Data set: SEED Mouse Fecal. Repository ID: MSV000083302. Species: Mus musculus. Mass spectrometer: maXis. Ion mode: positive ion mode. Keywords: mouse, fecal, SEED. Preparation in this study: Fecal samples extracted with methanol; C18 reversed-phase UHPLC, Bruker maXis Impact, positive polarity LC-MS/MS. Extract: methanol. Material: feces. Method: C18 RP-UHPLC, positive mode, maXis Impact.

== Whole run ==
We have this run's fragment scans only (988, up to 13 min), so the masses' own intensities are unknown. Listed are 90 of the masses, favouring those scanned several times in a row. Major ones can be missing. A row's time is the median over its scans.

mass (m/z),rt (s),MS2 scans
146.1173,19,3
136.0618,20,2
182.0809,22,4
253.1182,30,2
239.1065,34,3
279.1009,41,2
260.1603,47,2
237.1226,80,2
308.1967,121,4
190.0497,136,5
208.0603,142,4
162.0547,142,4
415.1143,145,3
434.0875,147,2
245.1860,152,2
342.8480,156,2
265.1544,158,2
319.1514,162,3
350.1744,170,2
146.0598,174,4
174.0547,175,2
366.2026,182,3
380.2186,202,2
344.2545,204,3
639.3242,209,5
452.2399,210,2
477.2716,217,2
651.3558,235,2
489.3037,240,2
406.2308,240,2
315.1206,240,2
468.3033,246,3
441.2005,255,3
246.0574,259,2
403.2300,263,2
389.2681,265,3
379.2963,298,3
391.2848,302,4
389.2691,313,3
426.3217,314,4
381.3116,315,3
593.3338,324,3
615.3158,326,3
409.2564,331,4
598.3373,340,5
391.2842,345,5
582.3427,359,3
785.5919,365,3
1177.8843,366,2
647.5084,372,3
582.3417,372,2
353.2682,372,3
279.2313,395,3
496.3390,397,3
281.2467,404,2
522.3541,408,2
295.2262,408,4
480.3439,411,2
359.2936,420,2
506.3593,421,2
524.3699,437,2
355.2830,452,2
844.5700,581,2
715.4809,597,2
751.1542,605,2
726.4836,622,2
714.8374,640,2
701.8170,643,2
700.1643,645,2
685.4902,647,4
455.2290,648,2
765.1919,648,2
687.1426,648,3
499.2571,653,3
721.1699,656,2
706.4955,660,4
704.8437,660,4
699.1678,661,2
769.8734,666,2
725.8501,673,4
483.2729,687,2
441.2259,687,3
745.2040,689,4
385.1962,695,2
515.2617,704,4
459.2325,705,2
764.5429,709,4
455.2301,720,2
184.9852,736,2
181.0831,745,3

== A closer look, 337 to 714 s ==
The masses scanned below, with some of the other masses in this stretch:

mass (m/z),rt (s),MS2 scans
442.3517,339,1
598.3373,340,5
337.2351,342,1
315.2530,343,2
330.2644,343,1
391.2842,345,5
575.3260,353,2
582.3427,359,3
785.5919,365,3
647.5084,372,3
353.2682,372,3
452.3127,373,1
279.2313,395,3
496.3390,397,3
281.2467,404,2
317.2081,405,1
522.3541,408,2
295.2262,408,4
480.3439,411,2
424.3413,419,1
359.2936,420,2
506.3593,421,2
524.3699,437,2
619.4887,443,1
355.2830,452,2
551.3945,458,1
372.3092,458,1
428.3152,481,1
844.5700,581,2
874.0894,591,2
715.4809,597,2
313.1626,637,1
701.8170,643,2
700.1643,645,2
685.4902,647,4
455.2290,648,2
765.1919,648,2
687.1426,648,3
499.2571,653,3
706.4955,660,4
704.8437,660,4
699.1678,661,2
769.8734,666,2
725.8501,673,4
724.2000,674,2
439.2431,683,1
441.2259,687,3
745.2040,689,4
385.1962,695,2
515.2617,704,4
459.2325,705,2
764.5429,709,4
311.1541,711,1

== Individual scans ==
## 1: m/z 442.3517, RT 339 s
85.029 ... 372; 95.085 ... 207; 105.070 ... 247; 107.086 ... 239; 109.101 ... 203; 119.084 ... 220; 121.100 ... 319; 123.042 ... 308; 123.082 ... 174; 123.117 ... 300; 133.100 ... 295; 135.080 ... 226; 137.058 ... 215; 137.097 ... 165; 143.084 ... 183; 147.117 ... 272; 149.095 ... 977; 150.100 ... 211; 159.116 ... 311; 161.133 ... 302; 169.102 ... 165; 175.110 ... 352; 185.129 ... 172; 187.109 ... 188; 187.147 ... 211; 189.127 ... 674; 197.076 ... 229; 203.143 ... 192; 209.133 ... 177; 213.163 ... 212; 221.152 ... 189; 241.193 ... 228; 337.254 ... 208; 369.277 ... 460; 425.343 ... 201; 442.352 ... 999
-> Tentative composition C25H48NO5+. A better scan would help confirm this. Confidence 0.74.
Annotated peaks:
- 95.085: C7H11+
- 105.070: C8H9+
- 109.101: C8H13+
- 119.084: C9H11+
- 121.100: C9H13+
- 123.117: C9H15+
- 133.100: C10H13+
- 135.080: C9H11O+
- 147.117: C11H15+
- 149.095: C10H13O+
- 159.116: C12H15+
- 161.133: C12H17+
- 187.147: C14H19+
- 189.127: C13H17O+
- 203.143: C14H19O+
- 213.163: C16H21+
- 221.152: C14H21O2+
- 241.193: C18H25+
- 442.352: C25H48NO5+ precursor

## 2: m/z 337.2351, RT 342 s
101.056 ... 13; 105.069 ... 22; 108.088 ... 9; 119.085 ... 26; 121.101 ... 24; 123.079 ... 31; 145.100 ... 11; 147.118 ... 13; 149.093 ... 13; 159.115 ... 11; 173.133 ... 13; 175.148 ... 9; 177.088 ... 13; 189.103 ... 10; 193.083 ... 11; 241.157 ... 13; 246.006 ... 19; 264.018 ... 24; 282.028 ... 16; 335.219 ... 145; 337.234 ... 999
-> Tentative composition C20H33O4+. A better scan would help confirm this.

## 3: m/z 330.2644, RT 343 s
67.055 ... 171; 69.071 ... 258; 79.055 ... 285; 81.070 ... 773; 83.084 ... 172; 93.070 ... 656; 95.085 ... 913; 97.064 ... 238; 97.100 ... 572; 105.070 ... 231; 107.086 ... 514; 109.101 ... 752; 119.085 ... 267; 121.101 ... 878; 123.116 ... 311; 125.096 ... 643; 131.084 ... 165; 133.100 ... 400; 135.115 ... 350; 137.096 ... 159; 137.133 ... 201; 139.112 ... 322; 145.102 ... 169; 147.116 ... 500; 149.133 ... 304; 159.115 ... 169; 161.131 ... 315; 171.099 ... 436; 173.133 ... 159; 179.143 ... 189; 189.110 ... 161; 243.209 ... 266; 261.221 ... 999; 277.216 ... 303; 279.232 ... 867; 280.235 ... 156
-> Ion C18H36NO4+, likely [M+NH4]+ of C18H32O4; structure open. Confidence 0.93.
Annotated peaks:
- 69.071: C5H9+
- 81.070: C6H9+
- 93.070: C7H9+
- 95.085: C7H11+
- 97.064: C6H9O+
- 97.100: C7H13+
- 105.070: C8H9+
- 107.086: C8H11+
- 109.101: C8H13+
- 119.085: C9H11+
- 121.101: C9H13+
- 123.116: C9H15+
- 125.096: C8H13O+
- 131.084: C10H11+
- 133.100: C10H13+
- 135.115: C10H15+
- 137.096: C9H13O+
- 137.133: C10H17+
- 139.112: C9H15O+
- 147.116: C11H15+
- 149.133: C11H17+
- 159.115: C12H15+
- 161.131: C12H17+
- 179.143: C12H19O+
- 277.216: C18H29O2+

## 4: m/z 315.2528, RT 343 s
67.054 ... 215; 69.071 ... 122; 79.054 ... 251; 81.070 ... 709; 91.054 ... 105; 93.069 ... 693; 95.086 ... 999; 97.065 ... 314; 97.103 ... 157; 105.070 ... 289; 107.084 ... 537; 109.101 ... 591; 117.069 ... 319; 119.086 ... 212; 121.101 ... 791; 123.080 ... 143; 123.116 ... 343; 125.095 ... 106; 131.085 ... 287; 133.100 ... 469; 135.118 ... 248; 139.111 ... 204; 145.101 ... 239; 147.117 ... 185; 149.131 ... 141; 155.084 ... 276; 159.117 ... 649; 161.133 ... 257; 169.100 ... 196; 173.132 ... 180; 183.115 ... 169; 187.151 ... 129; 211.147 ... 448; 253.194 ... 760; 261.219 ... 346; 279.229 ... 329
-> Ion C18H35O4+, likely [M+H]+ of C18H34O4; structure open. Confidence 0.81.
Annotated peaks:
- 67.054: C5H7+
- 69.071: C5H9+
- 79.054: C6H7+
- 81.070: C6H9+
- 91.054: C7H7+
- 93.069: C7H9+
- 95.086: C7H11+
- 97.065: C6H9O+
- 105.070: C8H9+
- 107.084: C8H11+
- 109.101: C8H13+
- 117.069: C9H9+
- 121.101: C9H13+
- 123.080: C8H11O+
- 123.116: C9H15+
- 125.095: C8H13O+
- 131.085: C10H11+
- 133.100: C10H13+
- 139.111: C9H15O+
- 145.101: C11H13+
- 147.117: C11H15+
- 149.131: C11H17+
- 159.117: C12H15+
- 161.133: C12H17+
- 173.132: C13H17+
- 261.219: C18H29O+
Structure candidates for C18H34O4 [M+H]+, most likely first:
- 18-hydroxy-(9,10)-epoxy-octadecanoate, O=C(O)CCCCCCCC1OC1CCCCCCCCO: 0.11
- not listed: 0.89

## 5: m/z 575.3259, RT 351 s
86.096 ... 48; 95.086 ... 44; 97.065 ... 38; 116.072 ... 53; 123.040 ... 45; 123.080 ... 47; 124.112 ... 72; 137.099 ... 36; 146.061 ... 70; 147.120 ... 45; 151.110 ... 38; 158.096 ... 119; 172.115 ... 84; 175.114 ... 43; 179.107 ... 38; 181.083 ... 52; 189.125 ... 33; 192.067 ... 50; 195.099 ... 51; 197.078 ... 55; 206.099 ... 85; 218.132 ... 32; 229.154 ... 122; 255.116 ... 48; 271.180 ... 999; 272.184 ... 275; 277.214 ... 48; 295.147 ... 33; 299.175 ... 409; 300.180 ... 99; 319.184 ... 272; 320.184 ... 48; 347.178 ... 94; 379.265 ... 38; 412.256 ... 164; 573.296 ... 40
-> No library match. No confident formula. Fragments with one fitting formula: 158.096 C11H12N+, 124.112 C8H14N+.

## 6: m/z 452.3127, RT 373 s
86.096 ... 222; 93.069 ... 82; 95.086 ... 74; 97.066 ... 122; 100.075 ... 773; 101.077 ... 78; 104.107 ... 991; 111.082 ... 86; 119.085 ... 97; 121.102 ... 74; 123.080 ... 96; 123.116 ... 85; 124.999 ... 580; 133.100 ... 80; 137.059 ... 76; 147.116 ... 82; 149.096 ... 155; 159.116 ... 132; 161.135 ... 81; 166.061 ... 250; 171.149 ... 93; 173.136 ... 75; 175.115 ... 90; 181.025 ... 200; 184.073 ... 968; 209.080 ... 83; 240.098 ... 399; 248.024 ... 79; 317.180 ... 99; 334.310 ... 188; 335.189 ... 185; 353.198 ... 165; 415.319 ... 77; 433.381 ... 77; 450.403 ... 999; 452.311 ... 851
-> The ion is C22H47NO6P+. Confidence 0.99. Class: Glycerophospholipids.
Annotated peaks:
- 86.096: C5H12N+
- 93.069: C7H9+
- 95.086: C7H11+
- 100.075: C5H10NO+
- 104.107: C5H14NO+
- 119.085: C9H11+
- 123.080: C8H11O+
- 123.116: C9H15+
- 124.999: C2H6O4P+
- 133.100: C10H13+
- 137.059: C8H9O2+
- 147.116: C11H15+
- 149.096: C10H13O+
- 159.116: C12H15+
- 166.061: C5H13NO3P+
- 181.025: C5H10O5P+
- 184.073: C5H15NO4P+
- 240.098: C8H19NO5P+
- 452.311: C22H47NO6P+ precursor

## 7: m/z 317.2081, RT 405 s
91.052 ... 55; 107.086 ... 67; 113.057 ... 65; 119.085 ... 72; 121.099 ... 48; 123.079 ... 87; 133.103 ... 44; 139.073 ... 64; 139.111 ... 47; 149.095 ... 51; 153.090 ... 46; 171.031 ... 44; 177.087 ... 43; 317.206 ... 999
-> Tentative composition C18H30NaO3+. Confidence 0.65.
Annotated peaks:
- 107.086: C8H11+
- 113.057: C4H10NaO2+
- 119.085: C9H11+
- 123.079: C6H12NaO+
- 139.073: C6H12NaO2+
- 139.111: C9H15O+
- 149.095: C10H13O+
- 153.090: C9H13O2+
- 177.087: C9H14NaO2+
- 317.206: C18H30NaO3+ precursor

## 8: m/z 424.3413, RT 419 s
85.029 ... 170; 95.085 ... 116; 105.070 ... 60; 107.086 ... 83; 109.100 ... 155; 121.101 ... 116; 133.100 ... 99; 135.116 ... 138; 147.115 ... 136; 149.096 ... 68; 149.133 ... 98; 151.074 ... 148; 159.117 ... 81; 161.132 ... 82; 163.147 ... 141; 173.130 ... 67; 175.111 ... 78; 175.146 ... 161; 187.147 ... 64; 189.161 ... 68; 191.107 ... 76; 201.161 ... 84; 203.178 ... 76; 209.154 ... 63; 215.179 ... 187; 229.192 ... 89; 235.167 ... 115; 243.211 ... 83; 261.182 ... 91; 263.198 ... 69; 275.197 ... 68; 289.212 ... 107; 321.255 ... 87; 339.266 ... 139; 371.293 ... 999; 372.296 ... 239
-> [M+NH4]+ of C25H42O4; probably Methyl Deoxycholate, COC(=O)CCC(C)C1CCC2C3CCC4CC(O)CCC4(C)C3CC(O)C12C or a near isomer. Confidence 0.86. Class: Steroids and steroid derivatives.
Annotated peaks:
- 85.029: C4H5O2+
- 95.085: C7H11+
- 105.070: C8H9+
- 107.086: C8H11+
- 109.100: C8H13+
- 121.101: C9H13+
- 133.100: C10H13+
- 135.116: C10H15+
- 147.115: C11H15+
- 149.096: C10H13O+
- 149.133: C11H17+
- 151.074: C9H11O2+
- 159.117: C12H15+
- 161.132: C12H17+
- 163.147: C12H19+
- 175.111: C12H15O+
- 175.146: C13H19+
- 187.147: C14H19+
- 191.107: C12H15O2+
- 203.178: C15H23+
- 215.179: C16H23+
- 235.167: C15H23O2+
- 263.198: C17H27O2+
- 321.255: C24H33+
- 339.266: C24H35O+
- 371.293: C25H39O2+
Structure candidates for C25H42O4 [M+NH4]+, most likely first:
- Methyl Deoxycholate, COC(=O)CCC(C)C1CCC2C3CCC4CC(O)CCC4(C)C3CC(O)C12C: 0.38
- COC(=O)CCC(C)C1CCC2C3C(O)CC4CC(O)CCC4(C)C3CCC12C: 0.08
- COC(=O)CCC(C)C1CCC2C3CC(O)C4CC(O)CCC4(C)C3CCC12C: 0.04
- COC(=O)CCC(C)C1CCC2C3CCC4CC(O)CCC4(C)C3C(O)CC12C: 0.03
- not listed: 0.47

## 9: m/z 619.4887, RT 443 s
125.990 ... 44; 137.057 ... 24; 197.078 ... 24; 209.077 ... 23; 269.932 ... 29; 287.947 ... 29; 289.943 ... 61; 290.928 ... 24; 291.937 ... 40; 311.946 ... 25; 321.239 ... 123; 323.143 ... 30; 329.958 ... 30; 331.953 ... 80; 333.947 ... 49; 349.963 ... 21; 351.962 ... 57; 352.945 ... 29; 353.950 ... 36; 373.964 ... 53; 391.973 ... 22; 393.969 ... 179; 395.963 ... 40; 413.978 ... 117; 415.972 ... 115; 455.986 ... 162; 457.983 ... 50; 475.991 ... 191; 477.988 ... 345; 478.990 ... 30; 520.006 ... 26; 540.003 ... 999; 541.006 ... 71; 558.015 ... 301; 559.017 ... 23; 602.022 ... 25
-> Tentative composition C36H68NaO6+. A better scan would help confirm this. Some main peaks are unassigned, so the spectrum may be mixed.

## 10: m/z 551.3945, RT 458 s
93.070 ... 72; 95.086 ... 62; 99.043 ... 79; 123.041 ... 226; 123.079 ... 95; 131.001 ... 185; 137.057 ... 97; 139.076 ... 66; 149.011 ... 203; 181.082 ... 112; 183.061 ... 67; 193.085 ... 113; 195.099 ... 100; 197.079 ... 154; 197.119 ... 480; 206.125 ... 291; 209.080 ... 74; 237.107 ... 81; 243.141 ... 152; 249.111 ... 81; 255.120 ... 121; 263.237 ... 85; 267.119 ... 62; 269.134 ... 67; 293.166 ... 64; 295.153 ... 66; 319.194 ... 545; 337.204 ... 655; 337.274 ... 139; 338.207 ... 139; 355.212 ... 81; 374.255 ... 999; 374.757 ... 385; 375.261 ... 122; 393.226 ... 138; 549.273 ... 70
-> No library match. No confident formula. Fragments with one fitting formula: 139.076 C8H11O2+, 95.086 C7H11+, 93.070 C7H9+.

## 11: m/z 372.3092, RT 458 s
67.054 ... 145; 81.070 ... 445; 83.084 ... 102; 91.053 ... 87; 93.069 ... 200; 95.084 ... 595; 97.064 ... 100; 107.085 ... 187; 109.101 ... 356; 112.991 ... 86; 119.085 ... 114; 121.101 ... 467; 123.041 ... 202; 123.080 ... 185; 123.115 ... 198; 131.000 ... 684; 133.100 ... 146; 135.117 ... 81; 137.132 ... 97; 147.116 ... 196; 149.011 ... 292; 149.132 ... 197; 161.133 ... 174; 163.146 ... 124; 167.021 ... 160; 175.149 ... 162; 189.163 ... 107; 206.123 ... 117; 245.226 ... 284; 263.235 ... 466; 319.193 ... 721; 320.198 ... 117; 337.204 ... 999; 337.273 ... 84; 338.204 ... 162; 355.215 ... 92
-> The ion is C21H42NO4+. Confidence 1.00.
Annotated peaks:
- 67.054: C5H7+
- 81.070: C6H9+
- 83.084: C6H11+
- 91.053: C7H7+
- 93.069: C7H9+
- 95.084: C7H11+
- 97.064: C6H9O+
- 107.085: C8H11+
- 109.101: C8H13+
- 119.085: C9H11+
- 121.101: C9H13+
- 123.080: C8H11O+
- 123.115: C9H15+
- 133.100: C10H13+
- 135.117: C10H15+
- 137.132: C10H17+
- 147.116: C11H15+
- 149.132: C11H17+
- 189.163: C14H21+
- 245.226: C18H29+
- 263.235: C18H31O+
- 337.273: C21H37O3+

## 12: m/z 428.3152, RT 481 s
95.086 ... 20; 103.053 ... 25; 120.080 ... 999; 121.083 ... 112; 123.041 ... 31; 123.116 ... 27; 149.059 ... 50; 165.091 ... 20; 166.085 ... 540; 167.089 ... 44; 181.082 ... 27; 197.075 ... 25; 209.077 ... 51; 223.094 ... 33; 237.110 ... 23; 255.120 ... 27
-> Tentatively the lipid FA 18:2 amide of phenylalanine (C27H41NO3, [M+H]+). Confidence 0.65.
Annotated peaks:
- 120.080: C8H10N+
- 149.059: C9H9O2+
- 166.085: C9H12NO2+

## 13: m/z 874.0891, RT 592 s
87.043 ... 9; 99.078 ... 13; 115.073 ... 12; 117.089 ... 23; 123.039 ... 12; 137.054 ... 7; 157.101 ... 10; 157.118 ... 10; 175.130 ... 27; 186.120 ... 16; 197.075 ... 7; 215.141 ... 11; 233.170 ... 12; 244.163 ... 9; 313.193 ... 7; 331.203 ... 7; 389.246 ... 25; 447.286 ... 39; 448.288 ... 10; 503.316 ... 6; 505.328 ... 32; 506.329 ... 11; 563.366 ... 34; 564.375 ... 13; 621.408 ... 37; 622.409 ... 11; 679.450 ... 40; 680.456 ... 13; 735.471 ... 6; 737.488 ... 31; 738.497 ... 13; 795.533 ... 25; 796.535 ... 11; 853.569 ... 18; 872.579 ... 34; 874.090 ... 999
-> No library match. No confident formula. Fragments with one fitting formula: 157.101 C12H13+, 87.043 C4H7O2+.

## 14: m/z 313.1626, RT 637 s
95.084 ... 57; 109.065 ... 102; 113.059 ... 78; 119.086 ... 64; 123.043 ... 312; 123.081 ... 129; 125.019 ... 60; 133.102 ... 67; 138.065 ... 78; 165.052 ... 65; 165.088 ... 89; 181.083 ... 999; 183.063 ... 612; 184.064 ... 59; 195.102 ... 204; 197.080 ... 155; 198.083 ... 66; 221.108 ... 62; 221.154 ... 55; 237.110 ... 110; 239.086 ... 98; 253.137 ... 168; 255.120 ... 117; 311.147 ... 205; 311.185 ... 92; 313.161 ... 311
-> Ion C14H26NaO6+, likely [M+Na]+ of C14H26O6; structure open. Confidence 0.75.
Annotated peaks:
- 95.084: C7H11+
- 109.065: C7H9O+
- 113.059: C6H9O2+
- 119.086: C9H11+
- 165.052: C7H10NaO3+
- 165.088: C8H14NaO2+
- 181.083: C8H14NaO3+
- 183.063: C7H12NaO4+
- 195.102: C11H15O3+
- 313.161: C14H26NaO6+ precursor

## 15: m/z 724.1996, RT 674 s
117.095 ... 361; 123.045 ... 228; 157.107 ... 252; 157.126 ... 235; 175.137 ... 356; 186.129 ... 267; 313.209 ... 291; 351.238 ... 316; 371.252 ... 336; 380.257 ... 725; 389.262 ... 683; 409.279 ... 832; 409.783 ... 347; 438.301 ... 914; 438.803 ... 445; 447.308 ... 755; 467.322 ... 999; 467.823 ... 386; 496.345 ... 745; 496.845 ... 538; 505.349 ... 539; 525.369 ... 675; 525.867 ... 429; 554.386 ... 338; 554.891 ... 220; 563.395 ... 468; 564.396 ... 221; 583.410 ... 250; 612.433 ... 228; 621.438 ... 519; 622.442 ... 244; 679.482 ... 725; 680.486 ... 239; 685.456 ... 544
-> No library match. No confident formula. Fragments with one fitting formula: 157.107 C6H13N4O+.

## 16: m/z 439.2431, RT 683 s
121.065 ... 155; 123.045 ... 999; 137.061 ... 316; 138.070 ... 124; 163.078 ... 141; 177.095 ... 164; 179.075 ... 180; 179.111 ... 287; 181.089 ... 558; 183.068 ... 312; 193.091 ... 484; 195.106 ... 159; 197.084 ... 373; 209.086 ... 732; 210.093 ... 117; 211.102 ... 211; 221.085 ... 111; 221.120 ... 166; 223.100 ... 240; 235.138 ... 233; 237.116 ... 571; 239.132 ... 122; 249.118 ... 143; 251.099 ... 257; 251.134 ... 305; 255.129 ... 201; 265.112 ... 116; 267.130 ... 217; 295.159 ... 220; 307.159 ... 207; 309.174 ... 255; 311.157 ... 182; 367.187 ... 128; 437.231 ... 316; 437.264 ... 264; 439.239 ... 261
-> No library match. No confident formula. Fragments with one fitting formula: 121.065 C8H9O+.

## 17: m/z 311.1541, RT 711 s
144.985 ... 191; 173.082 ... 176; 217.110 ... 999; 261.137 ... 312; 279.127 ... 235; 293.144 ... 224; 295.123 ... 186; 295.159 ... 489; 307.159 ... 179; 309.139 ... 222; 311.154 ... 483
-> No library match. No confident formula. Mass differences fit H2O to 293.144, CH4O to 279.127.

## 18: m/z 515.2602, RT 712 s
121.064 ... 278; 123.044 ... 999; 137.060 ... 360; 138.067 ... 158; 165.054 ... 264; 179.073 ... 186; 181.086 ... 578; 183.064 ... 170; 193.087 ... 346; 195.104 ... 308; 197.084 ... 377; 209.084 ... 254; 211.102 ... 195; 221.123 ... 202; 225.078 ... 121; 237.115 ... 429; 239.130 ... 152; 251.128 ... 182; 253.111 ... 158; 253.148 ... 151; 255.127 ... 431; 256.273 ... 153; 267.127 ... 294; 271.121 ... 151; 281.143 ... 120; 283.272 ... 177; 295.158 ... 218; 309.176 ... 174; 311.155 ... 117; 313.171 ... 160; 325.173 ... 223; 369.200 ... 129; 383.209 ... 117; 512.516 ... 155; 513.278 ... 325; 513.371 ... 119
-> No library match. No confident formula. Mass differences fit C6H10O4 to 369.200.

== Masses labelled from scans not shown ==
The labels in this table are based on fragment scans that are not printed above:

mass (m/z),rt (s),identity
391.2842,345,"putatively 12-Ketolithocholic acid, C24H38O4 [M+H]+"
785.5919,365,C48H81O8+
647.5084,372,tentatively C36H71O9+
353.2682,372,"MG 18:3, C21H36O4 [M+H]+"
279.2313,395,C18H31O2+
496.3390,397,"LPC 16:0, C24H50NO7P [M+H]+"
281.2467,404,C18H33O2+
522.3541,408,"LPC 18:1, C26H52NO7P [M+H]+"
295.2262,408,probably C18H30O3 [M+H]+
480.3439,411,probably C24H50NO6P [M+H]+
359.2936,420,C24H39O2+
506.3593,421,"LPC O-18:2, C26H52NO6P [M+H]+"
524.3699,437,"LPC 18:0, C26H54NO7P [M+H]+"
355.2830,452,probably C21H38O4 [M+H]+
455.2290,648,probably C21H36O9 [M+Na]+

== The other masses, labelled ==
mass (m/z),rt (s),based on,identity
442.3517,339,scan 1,tentatively C25H48NO5+
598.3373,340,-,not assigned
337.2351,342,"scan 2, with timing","tentatively C20H33O4+, though it may just be [M+Na]+ of the molecule that gives 315.2530 (C18H34O4)"
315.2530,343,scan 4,probably C18H34O4 [M+H]+
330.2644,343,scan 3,probably C18H32O4 [M+NH4]+
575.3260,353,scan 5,not assigned
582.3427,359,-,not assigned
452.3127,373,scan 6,C22H47NO6P+
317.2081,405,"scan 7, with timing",probably [M+Na]+ of the molecule that gives 295.2262 (C18H30O3)
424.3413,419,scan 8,"likely Methyl Deoxycholate or an isomer, C25H42O4 [M+NH4]+"
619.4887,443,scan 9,tentatively C36H68NaO6+ (the spectrum may be mixed)
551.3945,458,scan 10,not assigned
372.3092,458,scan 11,C21H42NO4+
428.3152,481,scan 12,"tentatively FA 18:2 amide of phenylalanine, C27H41NO3 [M+H]+"
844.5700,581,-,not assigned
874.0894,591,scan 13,not assigned
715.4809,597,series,"probably an ethoxylated polymer, in a series with steps of C2H4O"
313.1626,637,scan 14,probably C14H26O6 [M+Na]+
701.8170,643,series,"probably an ethoxylated polymer, in a series with steps of C2H4O"
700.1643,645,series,"probably an ethoxylated polymer, in a series with steps of C2H4O"
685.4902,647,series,"probably an ethoxylated polymer, in a series with steps of C2H4O"
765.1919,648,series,"probably an ethoxylated polymer, in a series with steps of C2H4O"
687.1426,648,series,"probably an ethoxylated polymer, in a series with steps of C2H4O"
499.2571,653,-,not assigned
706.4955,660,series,"probably an ethoxylated polymer, in a series with steps of C2H4O"
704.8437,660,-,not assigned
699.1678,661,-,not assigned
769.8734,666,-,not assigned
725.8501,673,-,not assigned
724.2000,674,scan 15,not assigned
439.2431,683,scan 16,not assigned
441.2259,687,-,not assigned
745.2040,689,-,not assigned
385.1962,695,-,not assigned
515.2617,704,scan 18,not assigned
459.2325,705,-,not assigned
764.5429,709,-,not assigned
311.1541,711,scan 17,not assigned

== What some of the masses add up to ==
- At 408 s, 2 masses probably come from one molecule, C18H30O3: 295.2262 [M+H]+ and 317.2081 [M+Na]+.